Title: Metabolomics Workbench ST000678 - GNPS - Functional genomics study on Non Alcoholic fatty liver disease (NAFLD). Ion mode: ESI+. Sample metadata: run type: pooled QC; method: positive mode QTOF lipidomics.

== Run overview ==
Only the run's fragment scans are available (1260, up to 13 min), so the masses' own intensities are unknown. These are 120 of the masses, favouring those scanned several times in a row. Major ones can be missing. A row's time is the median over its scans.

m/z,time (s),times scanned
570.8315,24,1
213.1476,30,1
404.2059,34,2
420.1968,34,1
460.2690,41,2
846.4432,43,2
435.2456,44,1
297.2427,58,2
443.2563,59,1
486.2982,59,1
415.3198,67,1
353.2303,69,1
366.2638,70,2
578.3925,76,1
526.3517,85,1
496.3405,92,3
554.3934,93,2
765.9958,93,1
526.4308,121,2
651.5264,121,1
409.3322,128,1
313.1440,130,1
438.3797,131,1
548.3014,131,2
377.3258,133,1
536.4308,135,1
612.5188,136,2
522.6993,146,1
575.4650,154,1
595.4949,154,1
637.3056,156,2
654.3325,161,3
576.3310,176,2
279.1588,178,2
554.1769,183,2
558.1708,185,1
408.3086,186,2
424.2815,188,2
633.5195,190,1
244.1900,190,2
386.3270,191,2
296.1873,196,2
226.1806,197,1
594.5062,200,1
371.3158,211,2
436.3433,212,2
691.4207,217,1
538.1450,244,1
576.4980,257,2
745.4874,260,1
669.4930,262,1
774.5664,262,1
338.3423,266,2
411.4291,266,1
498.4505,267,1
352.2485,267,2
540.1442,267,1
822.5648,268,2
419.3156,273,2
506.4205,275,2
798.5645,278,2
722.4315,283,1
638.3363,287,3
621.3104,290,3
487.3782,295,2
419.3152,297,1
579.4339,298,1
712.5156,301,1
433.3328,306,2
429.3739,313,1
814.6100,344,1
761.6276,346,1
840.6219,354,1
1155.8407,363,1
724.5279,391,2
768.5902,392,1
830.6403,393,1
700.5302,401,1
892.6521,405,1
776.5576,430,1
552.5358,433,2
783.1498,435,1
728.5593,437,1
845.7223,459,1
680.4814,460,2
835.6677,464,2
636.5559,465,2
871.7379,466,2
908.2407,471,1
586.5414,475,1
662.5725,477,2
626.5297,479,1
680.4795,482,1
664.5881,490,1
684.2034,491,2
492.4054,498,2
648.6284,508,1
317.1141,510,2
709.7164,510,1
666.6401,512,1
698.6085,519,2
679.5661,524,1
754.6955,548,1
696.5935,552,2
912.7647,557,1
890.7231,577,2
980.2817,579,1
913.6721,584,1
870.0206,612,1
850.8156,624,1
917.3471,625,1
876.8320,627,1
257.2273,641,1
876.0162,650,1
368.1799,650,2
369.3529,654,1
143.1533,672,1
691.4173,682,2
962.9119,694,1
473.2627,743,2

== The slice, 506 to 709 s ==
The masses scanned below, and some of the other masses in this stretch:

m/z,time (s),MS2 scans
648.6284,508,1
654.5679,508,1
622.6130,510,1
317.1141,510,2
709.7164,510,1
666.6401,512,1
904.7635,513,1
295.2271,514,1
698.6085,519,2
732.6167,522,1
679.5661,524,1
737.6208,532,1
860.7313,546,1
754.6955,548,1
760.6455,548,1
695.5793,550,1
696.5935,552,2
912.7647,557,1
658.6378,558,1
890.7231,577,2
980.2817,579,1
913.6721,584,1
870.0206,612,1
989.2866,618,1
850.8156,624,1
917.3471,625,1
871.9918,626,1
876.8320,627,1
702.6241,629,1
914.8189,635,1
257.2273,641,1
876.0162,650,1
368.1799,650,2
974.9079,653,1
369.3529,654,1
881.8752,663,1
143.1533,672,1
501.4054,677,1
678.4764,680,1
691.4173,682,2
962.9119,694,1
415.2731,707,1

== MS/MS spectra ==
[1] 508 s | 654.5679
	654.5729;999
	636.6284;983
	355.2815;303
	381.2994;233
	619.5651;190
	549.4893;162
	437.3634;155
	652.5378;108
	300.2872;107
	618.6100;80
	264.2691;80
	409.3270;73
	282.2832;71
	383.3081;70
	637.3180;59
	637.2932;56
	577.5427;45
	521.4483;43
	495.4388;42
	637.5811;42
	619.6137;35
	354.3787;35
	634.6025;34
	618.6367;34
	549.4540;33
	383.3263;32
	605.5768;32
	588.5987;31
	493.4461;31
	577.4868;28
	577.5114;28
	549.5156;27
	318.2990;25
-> Level 3: TG 36:1 | C39H72O6 | [M+NH4]+. Sum composition; the individual chains are not resolved.
Peak formulas, by exact mass:
  264.2691 C18H34N+
  381.2994 C23H41O4+
  437.3634 C27H49O4+
  495.4388 C31H59O4+ (C8H17NO2 lost)
  549.4893 C35H65O4+ (C4H11NO2 lost)
  654.5729 C39H76NO6+ precursor

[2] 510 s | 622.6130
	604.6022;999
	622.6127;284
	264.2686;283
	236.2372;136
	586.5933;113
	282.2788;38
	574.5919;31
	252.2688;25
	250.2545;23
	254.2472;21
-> Ion formula C40H80NO3+; adduct and structure open. Estimated probability 1.00. Likely class: Sphingolipids.
Peak formulas, by exact mass:
  236.2372 C16H30N+
  264.2686 C18H34N+
  586.5933 C40H76NO+ (2 H2O lost)
  604.6022 C40H78NO2+ (H2O lost)
  622.6127 C40H80NO3+ precursor

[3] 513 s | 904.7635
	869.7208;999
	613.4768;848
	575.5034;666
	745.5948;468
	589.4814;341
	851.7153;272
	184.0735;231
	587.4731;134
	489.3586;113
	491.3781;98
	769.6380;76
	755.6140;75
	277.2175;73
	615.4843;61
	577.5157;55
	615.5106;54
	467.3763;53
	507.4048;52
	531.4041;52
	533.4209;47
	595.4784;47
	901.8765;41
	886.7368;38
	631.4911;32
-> C55H102NO8+; most likely C55H98O8 as [M+NH4]+. No structure assigned. Estimated probability 0.98. Likely class: Glycerolipids.
Peak formulas, by exact mass:
  277.2175 C18H29O2+
  489.3586 C30H49O5+
  507.4048 C31H55O5+
  531.4041 C33H55O5+
  533.4209 C33H57O5+
  575.5034 C37H67O4+
  577.5157 C37H69O4+
  589.4814 C37H65O5+
  615.4843 C35H67O8+
  745.5948 C46H81O7+ (C9H21NO lost)
  851.7153 C55H95O6+ (2 H2O + NH3 lost)
  869.7208 C55H97O7+ (H2O + NH3 lost)

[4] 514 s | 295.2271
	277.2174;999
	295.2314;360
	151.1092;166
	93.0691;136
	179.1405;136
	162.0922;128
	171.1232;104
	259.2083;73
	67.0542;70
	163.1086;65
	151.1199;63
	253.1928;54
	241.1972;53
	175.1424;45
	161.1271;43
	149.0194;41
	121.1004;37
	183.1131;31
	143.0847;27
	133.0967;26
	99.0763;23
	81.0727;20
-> Ion formula C18H31O3+; adduct and structure open. Estimated probability 1.00.
Peak formulas, by exact mass:
  67.0542 C5H7+
  93.0691 C7H9+
  277.2174 C18H29O2+ (H2O lost)

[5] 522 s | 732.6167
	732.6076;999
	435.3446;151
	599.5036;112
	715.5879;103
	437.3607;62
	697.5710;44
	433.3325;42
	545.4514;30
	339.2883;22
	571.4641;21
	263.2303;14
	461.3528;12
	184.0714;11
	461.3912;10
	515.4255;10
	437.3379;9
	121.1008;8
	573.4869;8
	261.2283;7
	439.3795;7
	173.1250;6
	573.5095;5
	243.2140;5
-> Lipid: TG 42:4 (C45H78O6, [M+NH4]+).
Peak formulas, by exact mass:
  121.1008 C9H13+
  339.2883 C21H39O3+
  433.3325 C27H45O4+
  435.3446 C27H47O4+
  437.3607 C27H49O4+
  439.3795 C27H51O4+
  573.4869 C37H65O4+ (C8H17NO2 lost)
  599.5036 C39H67O4+ (C6H15NO2 lost)
  715.5879 C45H79O6+ (NH3 lost)
  732.6076 C45H82NO6+ precursor

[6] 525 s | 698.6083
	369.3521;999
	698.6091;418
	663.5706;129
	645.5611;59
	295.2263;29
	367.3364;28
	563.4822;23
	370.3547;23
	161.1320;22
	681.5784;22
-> C45H80NO4+; most likely C45H76O4 as [M+NH4]+. No structure assigned. Estimated probability 0.98. Likely class: Steroids and steroid derivatives.
Peak formulas, by exact mass:
  369.3521 C27H45+
  645.5611 C45H73O2+ (2 H2O + NH3 lost)
  663.5706 C45H75O3+ (H2O + NH3 lost)
  698.6091 C45H80NO4+ precursor

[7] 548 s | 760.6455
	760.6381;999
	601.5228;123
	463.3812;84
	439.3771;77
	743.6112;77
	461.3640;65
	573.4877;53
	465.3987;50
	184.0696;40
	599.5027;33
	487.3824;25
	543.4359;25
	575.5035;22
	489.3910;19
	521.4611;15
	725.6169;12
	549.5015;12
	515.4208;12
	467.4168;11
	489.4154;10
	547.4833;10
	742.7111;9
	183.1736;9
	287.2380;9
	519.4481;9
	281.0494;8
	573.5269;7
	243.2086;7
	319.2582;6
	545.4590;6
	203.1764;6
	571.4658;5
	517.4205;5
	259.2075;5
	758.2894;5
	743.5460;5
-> Lipid: TG 44:4 (C47H82O6, [M+NH4]+).
Peak formulas, by exact mass:
  183.1736 C12H23O+
  287.2380 C20H31O+
  439.3771 C27H51O4+
  461.3640 C29H49O4+
  489.3910 C31H53O4+
  489.4154 C28H57O6+
  545.4590 C35H61O4+
  573.4877 C37H65O4+ (C10H21NO2 lost)
  573.5269 C38H69O3+ (C9H17NO3 lost)
  575.5035 C37H67O4+ (C10H19NO2 lost)
  599.5027 C39H67O4+ (C8H19NO2 lost)
  760.6381 C47H86NO6+ precursor

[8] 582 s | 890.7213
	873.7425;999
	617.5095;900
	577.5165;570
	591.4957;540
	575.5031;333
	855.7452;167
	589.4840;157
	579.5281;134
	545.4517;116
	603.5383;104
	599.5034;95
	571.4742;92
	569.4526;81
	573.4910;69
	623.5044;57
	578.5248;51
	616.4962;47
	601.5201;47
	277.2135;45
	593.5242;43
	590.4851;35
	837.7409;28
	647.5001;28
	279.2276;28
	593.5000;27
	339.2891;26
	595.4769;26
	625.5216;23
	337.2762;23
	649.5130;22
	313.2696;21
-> Ion formula C57H96NO6+; adduct and structure open.

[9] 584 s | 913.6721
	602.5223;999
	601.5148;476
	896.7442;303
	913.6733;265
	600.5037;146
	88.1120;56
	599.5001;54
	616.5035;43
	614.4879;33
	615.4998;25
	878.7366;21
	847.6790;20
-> Ion formula probably C57H94KO6+. This ion alone may not settle the call.

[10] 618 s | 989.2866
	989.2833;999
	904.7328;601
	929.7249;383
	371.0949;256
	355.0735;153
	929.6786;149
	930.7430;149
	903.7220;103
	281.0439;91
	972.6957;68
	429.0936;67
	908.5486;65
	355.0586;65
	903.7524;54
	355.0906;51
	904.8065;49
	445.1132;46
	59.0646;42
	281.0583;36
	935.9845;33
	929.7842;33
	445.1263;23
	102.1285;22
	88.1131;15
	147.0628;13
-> Likely siloxane background ion. A better scan would help confirm this. Estimated probability 0.93.

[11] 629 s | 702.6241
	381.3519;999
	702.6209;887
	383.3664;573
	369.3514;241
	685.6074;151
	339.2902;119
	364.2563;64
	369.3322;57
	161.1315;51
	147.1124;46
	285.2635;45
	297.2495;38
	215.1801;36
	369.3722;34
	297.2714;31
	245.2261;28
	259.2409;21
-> Tentatively SE 28:2/20:4, CCC=CCC=CCC=CCC=CCCCCCCC(=O)OC1CCC2(C)C(=CCC3C2CCC2(C)C(C(C)C=CC(C)C(C)C)CCC32)C1 or a related isomer (C48H76O2, [M+NH4]+). Estimated probability 0.69. Likely class: Steroids and steroid derivatives.
Peak formulas, by exact mass:
  161.1315 C12H17+
  339.2902 C24H37N+•
  369.3514 C27H45+
  381.3519 C28H45+
  383.3664 C28H47+
  702.6209 C48H80NO2+ precursor

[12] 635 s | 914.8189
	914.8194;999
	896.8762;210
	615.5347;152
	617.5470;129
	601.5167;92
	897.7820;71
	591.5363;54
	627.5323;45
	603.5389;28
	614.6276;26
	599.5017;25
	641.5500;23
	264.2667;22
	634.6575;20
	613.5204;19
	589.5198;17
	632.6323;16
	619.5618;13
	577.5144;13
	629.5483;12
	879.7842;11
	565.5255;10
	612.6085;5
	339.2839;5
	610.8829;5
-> Ion formula C58H108NO6+; adduct and structure open. Estimated probability 0.99. Likely class: Glycerolipids.
Peak formulas, by exact mass:
  589.5198 C38H69O4+
  591.5363 C38H71O4+
  599.5017 C39H67O4+
  601.5167 C39H69O4+
  613.5204 C40H69O4+
  615.5347 C40H71O4+
  617.5470 C40H73O4+
  627.5323 C41H71O4+
  629.5483 C41H73O4+
  632.6323 C42H82NO2+
  641.5500 C42H73O4+
  879.7842 C58H103O5+ (H2O + NH3 lost)
  914.8194 C58H108NO6+ precursor

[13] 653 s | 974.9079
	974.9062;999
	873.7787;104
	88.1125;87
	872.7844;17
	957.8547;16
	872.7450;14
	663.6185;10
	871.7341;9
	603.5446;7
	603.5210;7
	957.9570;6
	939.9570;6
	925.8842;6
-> Ion formula probably C62H120NO6+.

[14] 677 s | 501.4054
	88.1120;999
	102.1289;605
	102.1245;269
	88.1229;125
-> Ion formula probably C31H53N2O3+. Estimated probability 0.64.
Peak formulas, by exact mass:
  88.1120 C5H14N+

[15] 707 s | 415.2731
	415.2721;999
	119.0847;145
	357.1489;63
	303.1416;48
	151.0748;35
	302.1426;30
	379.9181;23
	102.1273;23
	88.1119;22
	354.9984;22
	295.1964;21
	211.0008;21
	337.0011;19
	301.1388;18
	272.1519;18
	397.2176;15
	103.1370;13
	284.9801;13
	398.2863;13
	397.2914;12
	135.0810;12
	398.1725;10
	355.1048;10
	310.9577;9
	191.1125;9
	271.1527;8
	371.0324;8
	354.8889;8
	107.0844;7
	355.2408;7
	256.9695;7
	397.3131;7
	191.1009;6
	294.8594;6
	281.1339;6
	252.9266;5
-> Fragments with one fitting formula: 135.0810 C9H11O+, 119.0847 C9H11+, 102.1273 C6H16N+, 88.1119 C5H14N+. No formula scored well. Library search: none.

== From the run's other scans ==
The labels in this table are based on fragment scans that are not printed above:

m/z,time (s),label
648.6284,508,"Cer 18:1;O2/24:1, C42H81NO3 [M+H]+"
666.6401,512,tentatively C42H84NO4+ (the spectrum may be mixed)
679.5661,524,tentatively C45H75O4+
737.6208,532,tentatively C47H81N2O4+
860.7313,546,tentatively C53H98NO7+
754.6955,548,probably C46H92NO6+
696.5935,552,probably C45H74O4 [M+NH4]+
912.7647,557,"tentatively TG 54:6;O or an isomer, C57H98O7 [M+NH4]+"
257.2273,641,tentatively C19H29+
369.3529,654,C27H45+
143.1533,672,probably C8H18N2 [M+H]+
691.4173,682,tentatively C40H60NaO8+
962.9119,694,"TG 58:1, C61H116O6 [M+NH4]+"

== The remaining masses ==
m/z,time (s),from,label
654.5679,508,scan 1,"TG 36:1, C39H72O6 [M+NH4]+"
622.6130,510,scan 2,C40H80NO3+
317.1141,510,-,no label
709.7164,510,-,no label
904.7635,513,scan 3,probably C55H98O8 [M+NH4]+
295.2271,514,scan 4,C18H31O3+
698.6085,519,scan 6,probably C45H76O4 [M+NH4]+
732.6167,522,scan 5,"TG 42:4, C45H78O6 [M+NH4]+"
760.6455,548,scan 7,"TG 44:4, C47H82O6 [M+NH4]+"
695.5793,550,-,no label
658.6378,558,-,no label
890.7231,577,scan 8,probably C57H96NO6+
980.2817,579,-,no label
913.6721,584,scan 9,tentatively C57H94KO6+
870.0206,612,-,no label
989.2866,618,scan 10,probably a siloxane background ion
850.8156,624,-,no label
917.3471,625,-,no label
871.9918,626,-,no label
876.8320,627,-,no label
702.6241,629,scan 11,"tentatively SE 28:2/20:4 or an isomer, C48H76O2 [M+NH4]+"
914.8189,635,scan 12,C58H108NO6+
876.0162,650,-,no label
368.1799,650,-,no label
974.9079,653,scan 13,tentatively C62H120NO6+
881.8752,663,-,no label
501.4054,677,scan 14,tentatively C31H53N2O3+
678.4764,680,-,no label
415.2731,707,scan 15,no label